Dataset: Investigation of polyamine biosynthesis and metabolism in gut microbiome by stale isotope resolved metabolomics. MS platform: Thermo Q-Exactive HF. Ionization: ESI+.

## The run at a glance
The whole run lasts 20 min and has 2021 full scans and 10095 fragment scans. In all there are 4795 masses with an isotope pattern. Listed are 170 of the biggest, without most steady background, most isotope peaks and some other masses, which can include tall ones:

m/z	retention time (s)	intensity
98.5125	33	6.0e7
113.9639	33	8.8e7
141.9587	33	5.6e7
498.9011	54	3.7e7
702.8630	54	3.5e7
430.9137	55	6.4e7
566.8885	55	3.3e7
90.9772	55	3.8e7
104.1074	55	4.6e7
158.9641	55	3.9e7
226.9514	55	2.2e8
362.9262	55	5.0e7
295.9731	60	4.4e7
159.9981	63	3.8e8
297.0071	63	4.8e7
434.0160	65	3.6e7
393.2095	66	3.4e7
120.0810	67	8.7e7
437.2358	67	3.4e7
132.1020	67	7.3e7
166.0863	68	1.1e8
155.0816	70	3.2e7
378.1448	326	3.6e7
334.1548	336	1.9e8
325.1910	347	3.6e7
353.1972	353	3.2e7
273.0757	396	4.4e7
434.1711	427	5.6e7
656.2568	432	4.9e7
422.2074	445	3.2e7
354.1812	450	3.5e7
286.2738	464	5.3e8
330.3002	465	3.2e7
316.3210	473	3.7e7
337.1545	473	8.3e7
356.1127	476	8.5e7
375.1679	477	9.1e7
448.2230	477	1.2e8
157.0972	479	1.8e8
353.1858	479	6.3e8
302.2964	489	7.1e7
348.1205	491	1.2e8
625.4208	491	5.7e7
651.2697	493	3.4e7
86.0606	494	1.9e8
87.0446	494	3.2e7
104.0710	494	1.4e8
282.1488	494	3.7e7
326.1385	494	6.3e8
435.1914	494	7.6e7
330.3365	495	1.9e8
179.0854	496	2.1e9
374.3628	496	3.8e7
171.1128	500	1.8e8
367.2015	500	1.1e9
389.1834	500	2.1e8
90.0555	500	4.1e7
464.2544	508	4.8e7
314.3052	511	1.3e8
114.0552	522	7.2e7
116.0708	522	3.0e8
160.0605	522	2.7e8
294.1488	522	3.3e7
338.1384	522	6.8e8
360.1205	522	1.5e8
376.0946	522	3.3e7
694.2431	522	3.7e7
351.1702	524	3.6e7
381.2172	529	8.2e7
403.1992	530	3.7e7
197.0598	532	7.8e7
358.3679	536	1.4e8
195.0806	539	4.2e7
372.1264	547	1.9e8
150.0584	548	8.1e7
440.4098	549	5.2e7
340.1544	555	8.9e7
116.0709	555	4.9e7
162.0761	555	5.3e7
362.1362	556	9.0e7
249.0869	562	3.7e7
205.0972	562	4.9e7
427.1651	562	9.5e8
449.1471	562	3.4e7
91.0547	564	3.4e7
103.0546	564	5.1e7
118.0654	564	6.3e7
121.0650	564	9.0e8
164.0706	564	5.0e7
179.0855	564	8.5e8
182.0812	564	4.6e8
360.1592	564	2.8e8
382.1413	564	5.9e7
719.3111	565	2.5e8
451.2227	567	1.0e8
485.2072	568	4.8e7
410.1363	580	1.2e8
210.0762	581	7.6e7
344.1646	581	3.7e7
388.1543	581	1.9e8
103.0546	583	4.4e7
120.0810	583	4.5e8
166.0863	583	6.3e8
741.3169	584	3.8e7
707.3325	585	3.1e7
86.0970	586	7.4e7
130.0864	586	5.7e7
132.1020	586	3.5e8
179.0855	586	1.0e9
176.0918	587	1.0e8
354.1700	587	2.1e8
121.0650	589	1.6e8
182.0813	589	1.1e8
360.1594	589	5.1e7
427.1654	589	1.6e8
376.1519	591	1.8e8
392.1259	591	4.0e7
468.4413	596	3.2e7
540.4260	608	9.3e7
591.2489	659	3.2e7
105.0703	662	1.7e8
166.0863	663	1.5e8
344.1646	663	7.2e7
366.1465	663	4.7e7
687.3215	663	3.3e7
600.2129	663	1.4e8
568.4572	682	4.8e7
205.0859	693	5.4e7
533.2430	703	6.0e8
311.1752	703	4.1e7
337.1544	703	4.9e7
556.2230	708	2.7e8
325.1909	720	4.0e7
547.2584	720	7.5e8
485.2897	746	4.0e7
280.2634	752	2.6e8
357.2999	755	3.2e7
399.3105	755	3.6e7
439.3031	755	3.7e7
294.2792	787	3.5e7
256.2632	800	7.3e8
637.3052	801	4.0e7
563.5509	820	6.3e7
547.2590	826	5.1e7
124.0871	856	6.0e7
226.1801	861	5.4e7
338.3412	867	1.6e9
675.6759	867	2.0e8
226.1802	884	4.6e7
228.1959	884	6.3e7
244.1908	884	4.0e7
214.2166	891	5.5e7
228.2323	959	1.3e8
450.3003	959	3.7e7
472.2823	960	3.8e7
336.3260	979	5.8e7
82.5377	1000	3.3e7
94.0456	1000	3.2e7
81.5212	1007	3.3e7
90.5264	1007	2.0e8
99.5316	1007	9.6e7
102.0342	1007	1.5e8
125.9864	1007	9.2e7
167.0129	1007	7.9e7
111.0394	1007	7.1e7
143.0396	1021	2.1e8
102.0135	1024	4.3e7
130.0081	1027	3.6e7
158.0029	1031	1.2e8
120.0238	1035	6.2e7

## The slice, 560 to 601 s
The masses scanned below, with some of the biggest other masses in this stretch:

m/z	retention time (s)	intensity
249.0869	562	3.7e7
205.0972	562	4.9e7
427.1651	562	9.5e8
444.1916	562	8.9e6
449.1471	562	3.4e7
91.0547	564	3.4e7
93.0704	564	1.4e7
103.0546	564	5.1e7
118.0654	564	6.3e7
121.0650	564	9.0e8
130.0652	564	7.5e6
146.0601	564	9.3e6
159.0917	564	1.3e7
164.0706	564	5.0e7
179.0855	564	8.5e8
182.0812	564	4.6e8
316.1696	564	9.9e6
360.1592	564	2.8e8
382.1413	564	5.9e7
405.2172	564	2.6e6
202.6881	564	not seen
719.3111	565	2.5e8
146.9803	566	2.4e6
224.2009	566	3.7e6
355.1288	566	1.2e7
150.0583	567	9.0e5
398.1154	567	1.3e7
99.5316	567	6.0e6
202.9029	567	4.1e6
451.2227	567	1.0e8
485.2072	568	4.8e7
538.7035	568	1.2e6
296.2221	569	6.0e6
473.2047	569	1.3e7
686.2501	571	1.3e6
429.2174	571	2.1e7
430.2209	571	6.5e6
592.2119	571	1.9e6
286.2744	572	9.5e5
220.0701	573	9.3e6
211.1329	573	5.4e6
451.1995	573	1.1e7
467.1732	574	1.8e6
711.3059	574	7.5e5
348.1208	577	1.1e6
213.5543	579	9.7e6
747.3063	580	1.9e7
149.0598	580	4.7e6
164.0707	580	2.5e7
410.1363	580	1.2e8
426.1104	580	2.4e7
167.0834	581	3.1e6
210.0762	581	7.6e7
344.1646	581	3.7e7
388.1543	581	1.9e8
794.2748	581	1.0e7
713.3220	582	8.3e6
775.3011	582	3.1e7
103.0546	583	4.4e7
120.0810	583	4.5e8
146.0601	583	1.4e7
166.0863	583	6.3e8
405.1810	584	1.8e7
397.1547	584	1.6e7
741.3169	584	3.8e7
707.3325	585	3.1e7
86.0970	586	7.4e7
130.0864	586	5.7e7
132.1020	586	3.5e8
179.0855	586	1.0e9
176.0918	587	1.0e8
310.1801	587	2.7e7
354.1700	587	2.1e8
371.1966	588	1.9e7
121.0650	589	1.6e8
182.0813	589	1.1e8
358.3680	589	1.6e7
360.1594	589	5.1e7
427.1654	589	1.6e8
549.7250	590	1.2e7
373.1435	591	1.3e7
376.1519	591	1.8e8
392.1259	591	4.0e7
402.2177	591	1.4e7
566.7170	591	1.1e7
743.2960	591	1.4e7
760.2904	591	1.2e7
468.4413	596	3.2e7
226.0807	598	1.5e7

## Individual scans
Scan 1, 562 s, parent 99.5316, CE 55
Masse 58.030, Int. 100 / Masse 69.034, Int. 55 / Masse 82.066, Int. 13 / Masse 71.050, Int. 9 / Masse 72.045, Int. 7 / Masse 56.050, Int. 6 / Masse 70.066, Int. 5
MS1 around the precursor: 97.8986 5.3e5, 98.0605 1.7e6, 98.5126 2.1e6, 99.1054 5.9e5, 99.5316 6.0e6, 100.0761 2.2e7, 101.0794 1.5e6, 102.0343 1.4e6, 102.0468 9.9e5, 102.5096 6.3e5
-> Not annotated. The spectrum may be mixed.

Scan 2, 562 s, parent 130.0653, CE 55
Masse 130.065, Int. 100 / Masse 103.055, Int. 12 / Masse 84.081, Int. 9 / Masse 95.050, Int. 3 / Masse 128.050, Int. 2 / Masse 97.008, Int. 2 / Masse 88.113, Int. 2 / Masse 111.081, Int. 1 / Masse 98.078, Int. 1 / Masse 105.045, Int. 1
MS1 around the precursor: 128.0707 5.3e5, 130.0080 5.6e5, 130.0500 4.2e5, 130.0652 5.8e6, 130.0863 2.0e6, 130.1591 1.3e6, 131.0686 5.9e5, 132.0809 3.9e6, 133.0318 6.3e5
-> The ion is C9H8N+. May be an in-source fragment.

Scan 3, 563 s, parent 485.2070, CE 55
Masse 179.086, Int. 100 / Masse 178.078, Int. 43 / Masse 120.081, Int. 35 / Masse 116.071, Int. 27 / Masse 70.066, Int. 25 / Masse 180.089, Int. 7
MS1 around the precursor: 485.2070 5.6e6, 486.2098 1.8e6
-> [M+H]+ of C29H28N2O5; probably O=C(NC(Cc1ccccc1)C(=O)N1CCCC1C(=O)O)OCC1c2ccccc2-c2ccccc21 or a near isomer. Class: Carboxylic acids and derivatives.
Peak formulas, by exact mass:
m/z 70.066 C4H8N+
m/z 116.071 C5H10NO2+
m/z 120.081 C8H10N+
m/z 178.078 C14H10+•
m/z 179.086 C14H11+

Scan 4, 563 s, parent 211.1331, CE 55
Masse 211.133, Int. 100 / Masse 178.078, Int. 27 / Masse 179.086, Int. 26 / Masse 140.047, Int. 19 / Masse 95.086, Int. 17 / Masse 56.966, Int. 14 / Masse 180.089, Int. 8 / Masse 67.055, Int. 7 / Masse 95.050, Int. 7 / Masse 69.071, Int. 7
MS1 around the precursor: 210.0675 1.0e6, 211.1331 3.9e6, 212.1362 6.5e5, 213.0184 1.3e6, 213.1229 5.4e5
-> Likely formula C12H18O3 ([M+H]+, ion C12H19O3+).
Peak formulas, by exact mass:
m/z 67.055 C5H7+
m/z 69.071 C5H9+
m/z 95.050 C6H7O+
m/z 95.086 C7H11+
m/z 140.047 C7H8O3+•
m/z 211.133 precursor

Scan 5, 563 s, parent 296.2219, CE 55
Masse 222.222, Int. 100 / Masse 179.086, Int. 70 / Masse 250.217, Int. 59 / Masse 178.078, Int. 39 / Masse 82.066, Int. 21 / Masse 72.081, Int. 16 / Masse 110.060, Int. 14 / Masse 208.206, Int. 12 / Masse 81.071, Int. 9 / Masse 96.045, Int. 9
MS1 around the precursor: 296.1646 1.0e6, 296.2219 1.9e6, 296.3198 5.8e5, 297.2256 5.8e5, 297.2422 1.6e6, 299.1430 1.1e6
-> The ion is C17H30NO3+.

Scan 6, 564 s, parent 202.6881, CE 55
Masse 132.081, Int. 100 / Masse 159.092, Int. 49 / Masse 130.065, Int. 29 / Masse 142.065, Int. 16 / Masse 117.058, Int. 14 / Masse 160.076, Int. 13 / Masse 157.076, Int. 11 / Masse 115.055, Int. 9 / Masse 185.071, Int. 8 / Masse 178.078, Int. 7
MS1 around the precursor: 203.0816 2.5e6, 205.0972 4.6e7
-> Not annotated.

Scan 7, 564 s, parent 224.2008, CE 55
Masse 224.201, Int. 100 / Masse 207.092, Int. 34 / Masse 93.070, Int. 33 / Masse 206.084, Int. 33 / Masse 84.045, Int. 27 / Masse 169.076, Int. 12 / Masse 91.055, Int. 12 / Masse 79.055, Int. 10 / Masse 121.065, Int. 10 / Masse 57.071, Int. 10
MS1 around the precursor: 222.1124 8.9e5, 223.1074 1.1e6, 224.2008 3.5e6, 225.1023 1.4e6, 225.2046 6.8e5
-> Low-mass fragments fit 93.070 C7H9+, 84.045 C4H6NO+, 79.055 C6H7+.

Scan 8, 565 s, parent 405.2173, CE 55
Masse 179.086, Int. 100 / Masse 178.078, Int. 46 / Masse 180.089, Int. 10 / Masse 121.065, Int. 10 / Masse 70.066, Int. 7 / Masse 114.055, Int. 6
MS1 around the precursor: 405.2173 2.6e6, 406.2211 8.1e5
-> Low-mass fragments fit 121.065 C8H9O+, 114.055 C5H8NO2+.

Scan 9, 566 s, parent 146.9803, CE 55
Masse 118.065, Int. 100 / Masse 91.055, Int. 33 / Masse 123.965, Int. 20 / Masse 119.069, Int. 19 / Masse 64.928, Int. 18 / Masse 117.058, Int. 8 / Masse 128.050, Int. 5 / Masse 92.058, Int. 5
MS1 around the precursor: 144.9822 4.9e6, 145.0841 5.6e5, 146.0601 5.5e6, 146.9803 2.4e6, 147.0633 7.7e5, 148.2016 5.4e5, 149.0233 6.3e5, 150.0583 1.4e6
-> Unassigned.

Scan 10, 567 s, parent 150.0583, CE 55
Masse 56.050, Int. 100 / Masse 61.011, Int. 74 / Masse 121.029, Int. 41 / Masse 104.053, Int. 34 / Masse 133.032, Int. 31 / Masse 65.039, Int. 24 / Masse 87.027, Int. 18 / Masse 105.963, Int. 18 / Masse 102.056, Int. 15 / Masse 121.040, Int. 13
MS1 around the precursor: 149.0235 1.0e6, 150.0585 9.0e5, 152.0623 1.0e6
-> Tentatively Methionine, CSCCC(N)C(=O)O (C5H11NO2S, [M+H]+). Class: Carboxylic acids and derivatives.
Ranked candidates for C5H11NO2S [M+H]+:
Methionine, CSCCC(N)C(=O)O (0.70)
something else (0.30)
Peak formulas, by exact mass:
m/z 56.050 C3H6N+
m/z 61.011 C2H5S+
m/z 65.039 C5H5+
m/z 87.027 C4H7S+
m/z 102.056 C4H8NO2+
m/z 104.053 C4H10NS+
m/z 133.032 C5H9O2S+

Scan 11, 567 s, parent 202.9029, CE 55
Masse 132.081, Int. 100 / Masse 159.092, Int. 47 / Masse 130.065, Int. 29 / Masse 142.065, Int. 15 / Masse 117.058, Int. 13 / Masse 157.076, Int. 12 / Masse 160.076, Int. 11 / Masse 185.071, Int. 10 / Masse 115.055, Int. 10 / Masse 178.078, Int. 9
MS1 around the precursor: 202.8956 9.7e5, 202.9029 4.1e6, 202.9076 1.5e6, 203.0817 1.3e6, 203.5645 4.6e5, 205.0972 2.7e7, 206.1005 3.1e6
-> Not annotated. The spectrum may be mixed.

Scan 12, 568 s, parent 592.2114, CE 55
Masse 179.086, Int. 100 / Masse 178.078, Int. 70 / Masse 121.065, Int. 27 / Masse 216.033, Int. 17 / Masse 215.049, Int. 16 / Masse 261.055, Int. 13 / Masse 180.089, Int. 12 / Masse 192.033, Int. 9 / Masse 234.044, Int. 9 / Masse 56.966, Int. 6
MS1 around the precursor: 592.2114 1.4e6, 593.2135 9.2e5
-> Low-mass fragments fit 121.065 C8H9O+. Candidate ion formulas, none certain: C31H34N3O7S+ 0.19.

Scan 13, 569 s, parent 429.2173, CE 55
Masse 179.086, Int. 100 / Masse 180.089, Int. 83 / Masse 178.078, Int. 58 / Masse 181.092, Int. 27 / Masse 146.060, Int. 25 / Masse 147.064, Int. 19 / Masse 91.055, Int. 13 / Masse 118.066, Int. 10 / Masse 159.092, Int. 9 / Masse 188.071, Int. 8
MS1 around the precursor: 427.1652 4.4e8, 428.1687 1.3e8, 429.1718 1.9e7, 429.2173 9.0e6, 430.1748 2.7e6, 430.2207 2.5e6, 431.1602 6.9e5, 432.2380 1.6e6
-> Low-mass fragments fit 159.092 C10H11N2+, 118.066 C8H8N+, 91.055 C7H7+. The spectrum may be mixed.

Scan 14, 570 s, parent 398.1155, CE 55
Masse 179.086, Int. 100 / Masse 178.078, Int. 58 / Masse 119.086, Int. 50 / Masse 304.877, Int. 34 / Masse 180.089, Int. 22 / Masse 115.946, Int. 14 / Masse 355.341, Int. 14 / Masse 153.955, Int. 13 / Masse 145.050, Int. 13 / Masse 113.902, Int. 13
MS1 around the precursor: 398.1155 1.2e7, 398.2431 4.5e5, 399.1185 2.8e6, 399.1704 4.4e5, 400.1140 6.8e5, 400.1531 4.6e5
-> Likely formula C23H21NO3 ([M+K]+, ion C23H21KNO3+). Class: Fluorenes. Another ion of the same compound would help confirm this.
Peak formulas, by exact mass:
m/z 119.086 C9H11+
m/z 178.078 C14H10+•
m/z 179.086 C14H11+

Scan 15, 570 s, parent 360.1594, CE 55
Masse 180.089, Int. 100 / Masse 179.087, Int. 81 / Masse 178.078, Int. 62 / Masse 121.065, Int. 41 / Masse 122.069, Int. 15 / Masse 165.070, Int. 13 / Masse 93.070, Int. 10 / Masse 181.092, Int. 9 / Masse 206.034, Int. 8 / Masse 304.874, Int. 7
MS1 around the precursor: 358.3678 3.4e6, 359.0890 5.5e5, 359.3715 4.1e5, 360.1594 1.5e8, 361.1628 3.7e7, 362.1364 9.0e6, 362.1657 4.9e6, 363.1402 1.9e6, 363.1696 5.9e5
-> Appears at about the same time as scan 14, and the two masses fit one molecule, C23H21NO3, as [M+K]+ there and [M+H]+ here. The ion is then C23H22NO3+.
Peak formulas, by exact mass:
m/z 93.070 C7H9+
m/z 121.065 C8H9O+
m/z 165.070 C13H9+
m/z 178.078 C14H10+•
m/z 179.087 C14H11+

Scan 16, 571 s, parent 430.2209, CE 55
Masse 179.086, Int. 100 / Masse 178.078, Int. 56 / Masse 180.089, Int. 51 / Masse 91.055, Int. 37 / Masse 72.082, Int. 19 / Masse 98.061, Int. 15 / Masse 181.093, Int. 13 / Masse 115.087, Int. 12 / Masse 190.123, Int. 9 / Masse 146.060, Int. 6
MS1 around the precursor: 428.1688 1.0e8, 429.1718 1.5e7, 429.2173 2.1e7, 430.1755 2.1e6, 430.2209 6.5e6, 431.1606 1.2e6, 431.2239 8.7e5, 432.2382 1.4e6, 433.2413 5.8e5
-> Low-mass fragments fit 115.087 C5H11N2O+, 98.061 C5H8NO+, 91.055 C7H7+, 72.082 C4H10N+.

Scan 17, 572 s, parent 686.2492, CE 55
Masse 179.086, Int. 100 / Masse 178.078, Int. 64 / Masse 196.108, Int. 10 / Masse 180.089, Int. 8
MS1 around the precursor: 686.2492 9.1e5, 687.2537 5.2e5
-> Unknown.

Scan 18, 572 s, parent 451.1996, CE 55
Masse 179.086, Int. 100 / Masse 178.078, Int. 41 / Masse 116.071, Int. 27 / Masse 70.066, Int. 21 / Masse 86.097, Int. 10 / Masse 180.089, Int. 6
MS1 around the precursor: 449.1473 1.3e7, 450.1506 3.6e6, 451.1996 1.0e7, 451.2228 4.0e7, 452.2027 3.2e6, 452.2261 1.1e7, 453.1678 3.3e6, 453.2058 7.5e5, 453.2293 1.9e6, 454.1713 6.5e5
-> Best ion formula, uncertain: C24H27N4O5+. Class: Fluorenes. The spectrum may be mixed.
Peak formulas, by exact mass:
m/z 70.066 C4H8N+
m/z 86.097 C5H12N+
m/z 116.071 C5H10NO2+
m/z 178.078 C14H10+•
m/z 179.086 C14H11+

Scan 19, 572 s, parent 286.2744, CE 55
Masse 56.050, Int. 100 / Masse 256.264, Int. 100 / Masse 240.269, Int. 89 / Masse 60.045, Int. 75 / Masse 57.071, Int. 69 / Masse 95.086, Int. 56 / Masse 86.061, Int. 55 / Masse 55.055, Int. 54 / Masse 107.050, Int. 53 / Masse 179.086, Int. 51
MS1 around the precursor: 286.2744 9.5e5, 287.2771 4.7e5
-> Mass differences fit CH2O to 256.264, CH2O2 to 240.269. Low-mass fragments fit 86.061 C4H8NO+.

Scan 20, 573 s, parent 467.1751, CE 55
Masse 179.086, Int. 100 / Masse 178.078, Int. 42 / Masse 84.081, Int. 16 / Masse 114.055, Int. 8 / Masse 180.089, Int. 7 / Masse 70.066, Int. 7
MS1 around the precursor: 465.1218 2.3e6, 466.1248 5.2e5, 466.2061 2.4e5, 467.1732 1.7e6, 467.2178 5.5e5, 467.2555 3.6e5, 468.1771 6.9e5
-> Low-mass fragments fit 114.055 C5H8NO2+, 84.081 C5H10N+, 70.066 C4H8N+.

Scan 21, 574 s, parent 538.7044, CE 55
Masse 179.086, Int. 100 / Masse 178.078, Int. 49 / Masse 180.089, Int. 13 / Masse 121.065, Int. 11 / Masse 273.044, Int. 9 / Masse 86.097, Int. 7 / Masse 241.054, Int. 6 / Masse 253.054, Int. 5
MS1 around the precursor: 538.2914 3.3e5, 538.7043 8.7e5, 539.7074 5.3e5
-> Low-mass fragments fit 121.065 C8H9O+, 86.097 C5H12N+.

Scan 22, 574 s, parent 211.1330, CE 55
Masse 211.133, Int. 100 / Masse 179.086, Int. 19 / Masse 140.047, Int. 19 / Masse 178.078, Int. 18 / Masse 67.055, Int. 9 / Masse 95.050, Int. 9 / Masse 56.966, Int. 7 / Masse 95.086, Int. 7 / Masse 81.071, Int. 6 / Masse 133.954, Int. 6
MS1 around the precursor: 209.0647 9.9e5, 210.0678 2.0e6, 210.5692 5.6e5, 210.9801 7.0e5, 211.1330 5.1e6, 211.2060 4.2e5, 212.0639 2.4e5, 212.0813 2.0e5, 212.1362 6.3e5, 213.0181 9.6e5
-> Low-mass fragments fit 95.086 C7H11+, 95.050 C6H7O+, 81.071 C6H9+, 67.055 C5H7+.

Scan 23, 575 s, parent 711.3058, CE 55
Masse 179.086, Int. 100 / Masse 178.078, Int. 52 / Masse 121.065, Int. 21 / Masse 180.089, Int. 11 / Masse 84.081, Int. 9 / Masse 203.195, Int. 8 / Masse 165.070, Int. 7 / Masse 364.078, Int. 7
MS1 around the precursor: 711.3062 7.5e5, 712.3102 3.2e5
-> Low-mass fragments fit 121.065 C8H9O+, 84.081 C5H10N+.

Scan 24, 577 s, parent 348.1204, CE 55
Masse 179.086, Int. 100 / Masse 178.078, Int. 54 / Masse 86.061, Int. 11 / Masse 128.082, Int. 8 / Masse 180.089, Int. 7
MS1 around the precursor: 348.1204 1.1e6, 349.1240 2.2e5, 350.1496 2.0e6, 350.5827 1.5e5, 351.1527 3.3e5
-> Likely formula C19H19NO4 ([M+Na]+, ion C19H19NNaO4+). Class: Fluorenes.
Ranked candidates for C19H19NO4 [M+Na]+:
Fmoc-N-Me-Ala-OH, CC(C(=O)O)N(C)C(=O)OCC1c2ccccc2-c2ccccc21 (0.19)
Fmoc-Abu-OH, CCC(NC(=O)OCC1c2ccccc2-c2ccccc21)C(=O)O (0.10)
3-(9H-fluoren-9-ylmethoxycarbonylamino)butanoic acid, CC(CC(=O)O)NC(=O)OCC1c2ccccc2-c2ccccc21 (0.08)
Fmoc-GABA-OH, O=C(O)CCCNC(=O)OCC1c2ccccc2-c2ccccc21 (0.08)
COC(=O)C(C)NC(=O)OCC1c2ccccc2-c2ccccc21 (0.06)
something else (0.49)
Peak formulas, by exact mass:
m/z 86.061 C4H8NO+
m/z 178.078 C14H10+•
m/z 179.086 C14H11+

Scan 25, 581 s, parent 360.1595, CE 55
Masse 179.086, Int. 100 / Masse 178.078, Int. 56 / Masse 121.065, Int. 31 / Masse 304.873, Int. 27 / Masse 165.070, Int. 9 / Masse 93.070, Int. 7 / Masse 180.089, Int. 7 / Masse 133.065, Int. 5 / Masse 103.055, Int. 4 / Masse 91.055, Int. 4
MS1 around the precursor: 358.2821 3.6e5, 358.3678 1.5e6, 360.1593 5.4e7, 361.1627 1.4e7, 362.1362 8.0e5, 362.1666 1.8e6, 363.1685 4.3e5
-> Appears at about the same time as scan 14, and the two masses fit one molecule, C23H21NO3, as [M+K]+ there and [M+H]+ here. That would make the ion C23H22NO3+.
Peak formulas, by exact mass:
m/z 91.055 C7H7+
m/z 93.070 C7H9+
m/z 103.055 C8H7+
m/z 121.065 C8H9O+
m/z 133.065 C9H9O+
m/z 165.070 C13H9+
m/z 178.078 C14H10+•
m/z 179.086 C14H11+

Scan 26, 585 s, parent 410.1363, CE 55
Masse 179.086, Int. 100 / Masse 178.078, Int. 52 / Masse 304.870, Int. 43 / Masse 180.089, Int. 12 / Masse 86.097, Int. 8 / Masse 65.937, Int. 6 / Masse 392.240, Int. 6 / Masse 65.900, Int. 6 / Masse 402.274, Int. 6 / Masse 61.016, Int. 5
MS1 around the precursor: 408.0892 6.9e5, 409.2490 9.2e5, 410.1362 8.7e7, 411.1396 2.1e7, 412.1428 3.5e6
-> Tentatively Fmoc-phenylalanine, O=C(NC(Cc1ccccc1)C(=O)O)OCC1c2ccccc2-c2ccccc21 (C24H21NO4, [M+Na]+). Another ion of the same compound would help confirm this.
Peak formulas, by exact mass:
m/z 86.097 C5H12N+
m/z 178.078 C14H10+•
m/z 179.086 C14H11+

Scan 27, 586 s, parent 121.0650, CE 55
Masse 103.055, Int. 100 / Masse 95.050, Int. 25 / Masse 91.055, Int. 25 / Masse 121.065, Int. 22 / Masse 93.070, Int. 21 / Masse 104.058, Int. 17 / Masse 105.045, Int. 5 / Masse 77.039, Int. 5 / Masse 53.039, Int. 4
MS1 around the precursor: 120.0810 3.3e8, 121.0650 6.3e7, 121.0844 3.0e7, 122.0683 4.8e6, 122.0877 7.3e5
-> The ion is C8H9O+. May be an in-source fragment.
Peak formulas, by exact mass:
m/z 53.039 C4H5+
m/z 77.039 C6H5+
m/z 91.055 C7H7+
m/z 93.070 C7H9+
m/z 95.050 C6H7O+
m/z 103.055 C8H7+
m/z 121.065 precursor

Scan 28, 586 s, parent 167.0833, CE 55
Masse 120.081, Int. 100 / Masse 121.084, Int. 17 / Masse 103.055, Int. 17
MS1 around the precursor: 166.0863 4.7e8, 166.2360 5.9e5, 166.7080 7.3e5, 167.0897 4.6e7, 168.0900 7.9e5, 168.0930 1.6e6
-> Low-mass fragments fit 120.081 C8H10N+, 103.055 C8H7+. The spectrum may be mixed.

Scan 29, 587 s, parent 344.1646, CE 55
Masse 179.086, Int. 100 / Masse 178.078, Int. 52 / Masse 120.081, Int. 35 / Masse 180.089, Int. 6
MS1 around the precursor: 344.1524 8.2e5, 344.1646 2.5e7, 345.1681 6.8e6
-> Likely formula C23H21NO2 ([M+H]+, ion C23H22NO2+).
Ranked candidates for C23H21NO2 [M+H]+:
9H-fluoren-9-ylmethyl (2S)-2-amino-3-phenylpropanoate, NC(Cc1ccccc1)C(=O)OCC1c2ccccc2-c2ccccc21 (0.48)
2-(9H-fluoren-9-ylmethylamino)-3-phenylpropanoic acid, O=C(O)C(Cc1ccccc1)NCC1c2ccccc2-c2ccccc21 (0.16)
something else (0.36)
Peak formulas, by exact mass:
m/z 120.081 C8H10N+
m/z 178.078 C14H10+•
m/z 179.086 C14H11+

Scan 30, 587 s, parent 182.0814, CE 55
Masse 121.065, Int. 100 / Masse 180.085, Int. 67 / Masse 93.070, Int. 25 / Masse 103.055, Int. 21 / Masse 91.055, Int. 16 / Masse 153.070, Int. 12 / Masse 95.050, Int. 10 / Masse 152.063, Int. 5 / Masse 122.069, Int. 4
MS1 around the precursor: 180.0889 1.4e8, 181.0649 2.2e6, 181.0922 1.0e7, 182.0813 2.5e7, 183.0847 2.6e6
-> The ion is C9H12NO3+.
Peak formulas, by exact mass:
m/z 91.055 C7H7+
m/z 93.070 C7H9+
m/z 95.050 C6H7O+
m/z 103.055 C8H7+
m/z 121.065 C8H9O+

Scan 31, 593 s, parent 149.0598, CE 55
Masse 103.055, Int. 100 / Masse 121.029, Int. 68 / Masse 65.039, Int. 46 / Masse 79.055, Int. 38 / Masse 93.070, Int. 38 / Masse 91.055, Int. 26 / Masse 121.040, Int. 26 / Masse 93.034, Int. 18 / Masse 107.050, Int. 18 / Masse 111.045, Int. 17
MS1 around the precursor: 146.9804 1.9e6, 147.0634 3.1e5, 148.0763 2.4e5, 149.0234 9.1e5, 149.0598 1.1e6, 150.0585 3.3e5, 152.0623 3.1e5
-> The ion is C9H9O2+.
Peak formulas, by exact mass:
m/z 65.039 C5H5+
m/z 79.055 C6H7+
m/z 91.055 C7H7+
m/z 93.034 C6H5O+
m/z 93.070 C7H9+
m/z 103.055 C8H7+
m/z 107.050 C7H7O+
m/z 111.045 C6H7O2+
m/z 121.029 C7H5O2+

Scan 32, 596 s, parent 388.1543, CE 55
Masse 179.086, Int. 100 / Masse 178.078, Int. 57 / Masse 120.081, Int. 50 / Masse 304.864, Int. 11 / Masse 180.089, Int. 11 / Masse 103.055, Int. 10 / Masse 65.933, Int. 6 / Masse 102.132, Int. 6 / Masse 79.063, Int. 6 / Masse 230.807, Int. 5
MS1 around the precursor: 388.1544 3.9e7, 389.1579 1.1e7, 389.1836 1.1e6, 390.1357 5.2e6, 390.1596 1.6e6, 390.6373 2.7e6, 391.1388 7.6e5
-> Appears at about the same time as scan 26, and together they fit one molecule, C24H21NO4, as [M+Na]+ there and [M+H]+ here. So this ion is probably C24H22NO4+.
Ranked candidates for C24H21NO4 [M+H]+:
Fmoc-phenylalanine, O=C(NC(Cc1ccccc1)C(=O)O)OCC1c2ccccc2-c2ccccc21 (0.50)
CN(C(=O)OCC1c2ccccc2-c2ccccc21)C(C(=O)O)c1ccccc1 (0.05)
O=C(NCC(C(=O)O)c1ccccc1)OCC1c2ccccc2-c2ccccc21 (0.05)
something else (0.40)
Peak formulas, by exact mass:
m/z 103.055 C8H7+
m/z 120.081 C8H10N+
m/z 178.078 C14H10+•
m/z 179.086 C14H11+

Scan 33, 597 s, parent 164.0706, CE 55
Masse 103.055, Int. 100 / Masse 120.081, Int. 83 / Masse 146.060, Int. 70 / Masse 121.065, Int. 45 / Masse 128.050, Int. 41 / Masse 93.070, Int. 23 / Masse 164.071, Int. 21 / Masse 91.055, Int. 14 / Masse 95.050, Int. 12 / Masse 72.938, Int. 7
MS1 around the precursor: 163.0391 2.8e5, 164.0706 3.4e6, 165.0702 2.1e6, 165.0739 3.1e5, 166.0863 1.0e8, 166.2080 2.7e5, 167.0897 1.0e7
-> The ion is C9H10NO2+.
Ranked candidates for C9H9NO2 [M+H]+:
4-phenyl-1,3-oxazolidin-2-one, O=C1NC(c2ccccc2)CO1 (0.49)
2-isocyanato-2-phenylethanol, O=C=NC(CO)c1ccccc1 (0.04)
5-phenyl-1,3-oxazolidin-2-one, O=C1NCC(c2ccccc2)O1 (0.03)
something else (0.44)
Peak formulas, by exact mass:
m/z 91.055 C7H7+
m/z 93.070 C7H9+
m/z 95.050 C6H7O+
m/z 103.055 C8H7+
m/z 120.081 C8H10N+
m/z 121.065 C8H9O+
m/z 128.050 C9H6N+
m/z 146.060 C9H8NO+
m/z 164.071 precursor

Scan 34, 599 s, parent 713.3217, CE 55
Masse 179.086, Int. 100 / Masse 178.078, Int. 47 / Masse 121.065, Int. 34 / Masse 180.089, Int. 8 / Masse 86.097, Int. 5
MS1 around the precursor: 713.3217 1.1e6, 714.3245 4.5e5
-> Formula only (level 4): C34H42F2N8O7, [M+H]+.
Peak formulas, by exact mass:
m/z 86.097 C5H12N+
m/z 121.065 C8H9O+
m/z 178.078 C9H9FN3+

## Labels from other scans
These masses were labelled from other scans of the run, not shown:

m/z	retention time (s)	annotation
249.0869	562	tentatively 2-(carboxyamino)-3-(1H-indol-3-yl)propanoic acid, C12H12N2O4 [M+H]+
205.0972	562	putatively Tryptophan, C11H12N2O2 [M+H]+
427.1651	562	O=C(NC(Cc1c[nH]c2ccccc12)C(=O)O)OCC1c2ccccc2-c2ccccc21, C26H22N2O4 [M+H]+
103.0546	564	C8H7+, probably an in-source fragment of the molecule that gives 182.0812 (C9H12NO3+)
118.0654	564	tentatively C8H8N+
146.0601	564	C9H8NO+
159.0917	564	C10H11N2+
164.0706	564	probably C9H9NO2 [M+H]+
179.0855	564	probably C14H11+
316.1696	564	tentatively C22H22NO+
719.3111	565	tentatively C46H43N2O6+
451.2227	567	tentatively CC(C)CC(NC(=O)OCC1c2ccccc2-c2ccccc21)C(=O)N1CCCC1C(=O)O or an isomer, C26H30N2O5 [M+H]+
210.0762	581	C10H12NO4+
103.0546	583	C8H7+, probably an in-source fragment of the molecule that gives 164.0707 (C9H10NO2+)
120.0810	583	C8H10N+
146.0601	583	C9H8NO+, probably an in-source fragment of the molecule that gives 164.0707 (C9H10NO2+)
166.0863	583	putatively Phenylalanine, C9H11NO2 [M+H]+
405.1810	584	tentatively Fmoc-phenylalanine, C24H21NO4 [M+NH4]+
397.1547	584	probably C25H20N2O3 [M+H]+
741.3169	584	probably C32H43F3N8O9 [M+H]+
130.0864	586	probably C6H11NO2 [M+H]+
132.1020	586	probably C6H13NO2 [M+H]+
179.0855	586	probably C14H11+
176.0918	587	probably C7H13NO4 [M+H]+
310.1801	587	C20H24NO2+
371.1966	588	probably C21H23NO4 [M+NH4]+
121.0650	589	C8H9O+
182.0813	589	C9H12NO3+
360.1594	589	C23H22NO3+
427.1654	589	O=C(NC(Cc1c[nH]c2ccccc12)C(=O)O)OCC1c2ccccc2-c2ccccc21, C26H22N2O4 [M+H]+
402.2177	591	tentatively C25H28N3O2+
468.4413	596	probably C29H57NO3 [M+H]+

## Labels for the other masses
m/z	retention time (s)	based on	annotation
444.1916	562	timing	probably [M+NH4]+ of the molecule that gives 427.1651 (C26H22N2O4)
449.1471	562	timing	probably [M+Na]+ of the molecule that gives 427.1651 (C26H22N2O4)
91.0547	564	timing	probably an in-source fragment of the molecule that gives 182.0812 (C9H12NO3+)
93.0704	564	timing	probably an in-source fragment of the molecule that gives 182.0812 (C9H12NO3+)
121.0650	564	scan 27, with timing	C8H9O+, probably an in-source fragment of the molecule that gives 182.0812 (C9H12NO3+)
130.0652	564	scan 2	probably C9H8N+
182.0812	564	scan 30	C9H12NO3+
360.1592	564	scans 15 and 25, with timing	probably [M+H]+ of the molecule that gives 398.1154 (C23H21NO3)
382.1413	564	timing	probably [M+Na]+ of the molecule that gives 398.1154 (C23H21NO3)
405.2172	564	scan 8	unknown
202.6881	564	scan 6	unknown
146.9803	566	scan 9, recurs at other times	unknown (perhaps background, or a peak's tail)
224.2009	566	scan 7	unknown
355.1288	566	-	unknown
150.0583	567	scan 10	tentatively Methionine, C5H11NO2S [M+H]+
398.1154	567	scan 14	probably C23H21NO3 [M+K]+
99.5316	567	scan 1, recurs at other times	unknown (perhaps background, or a peak's tail)
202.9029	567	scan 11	unknown
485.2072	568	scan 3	likely O=C(NC(Cc1ccccc1)C(=O)N1CCCC1C(=O)O)OCC1c2ccccc2-c2ccccc21 or an isomer, C29H28N2O5 [M+H]+
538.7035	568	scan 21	unknown
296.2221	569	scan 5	probably C17H30NO3+
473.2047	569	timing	probably [M+Na]+ of the molecule that gives 451.2227 (C26H30N2O5)
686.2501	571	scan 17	unknown
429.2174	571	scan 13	unknown
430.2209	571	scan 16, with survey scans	probably an isotope peak of 429.2174
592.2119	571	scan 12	unknown
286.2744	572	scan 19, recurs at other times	unknown (perhaps background, or a peak's tail)
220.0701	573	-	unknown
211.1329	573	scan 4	probably C12H18O3 [M+H]+
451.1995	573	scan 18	tentatively C24H27N4O5+ (the spectrum may be mixed)
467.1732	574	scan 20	unknown
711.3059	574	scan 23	unknown
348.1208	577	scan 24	probably C19H19NO4 [M+Na]+
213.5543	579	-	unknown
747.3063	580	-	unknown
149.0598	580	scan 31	C9H9O2+
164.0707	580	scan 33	C9H10NO2+
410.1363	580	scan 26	tentatively Fmoc-phenylalanine, C24H21NO4 [M+Na]+
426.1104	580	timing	probably [M+K]+ of the molecule that gives 410.1363 (tentatively Fmoc-phenylalanine)
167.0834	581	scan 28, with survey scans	probably an isotope peak of 166.0863
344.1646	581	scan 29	probably C23H21NO2 [M+H]+
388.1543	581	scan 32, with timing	probably [M+H]+ of the molecule that gives 410.1363 (tentatively Fmoc-phenylalanine)
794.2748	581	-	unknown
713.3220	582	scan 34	probably C34H42F2N8O7 [M+H]+
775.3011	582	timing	probably [2M+H]+ of the molecule that gives 410.1363 (tentatively Fmoc-phenylalanine)
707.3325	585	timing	probably [2M+H]+ of the molecule that gives 371.1966 (C21H23NO4)
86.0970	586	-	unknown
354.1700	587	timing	probably [M+H]+ of the molecule that gives 371.1966 (C21H23NO4)
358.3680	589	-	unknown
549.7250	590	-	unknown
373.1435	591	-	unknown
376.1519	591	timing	probably [M+Na]+ of the molecule that gives 371.1966 (C21H23NO4)
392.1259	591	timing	probably [M+K]+ of the molecule that gives 371.1966 (C21H23NO4)
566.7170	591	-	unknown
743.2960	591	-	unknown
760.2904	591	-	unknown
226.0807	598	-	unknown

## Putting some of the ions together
- At 562 s, 3 masses probably come from one molecule, O=C(NC(Cc1c[nH]c2ccccc12)C(=O)O)OCC1c2ccccc2-c2ccccc21 (C26H22N2O4): 427.1651 [M+H]+, 449.1471 [M+Na]+ and 444.1916 [M+NH4]+.
- At 567 s, 3 masses probably come from one molecule, C23H21NO3: 398.1154 [M+K]+, 360.1592 [M+H]+ and 382.1413 [M+Na]+.
- At 567 s, 2 masses probably come from one molecule, tentatively CC(C)CC(NC(=O)OCC1c2ccccc2-c2ccccc21)C(=O)N1CCCC1C(=O)O or an isomer (C26H30N2O5): 451.2227 [M+H]+ and 473.2047 [M+Na]+.
- At 580 s, 4 masses probably come from one molecule, tentatively Fmoc-phenylalanine (C24H21NO4): 410.1363 [M+Na]+, 388.1543 [M+H]+, 426.1104 [M+K]+ and 775.3011 [2M+H]+.
- At 588 s, 5 masses probably come from one molecule, C21H23NO4: 371.1966 [M+NH4]+, 354.1700 [M+H]+, 376.1519 [M+Na]+, 392.1259 [M+K]+ and 707.3325 [2M+H]+.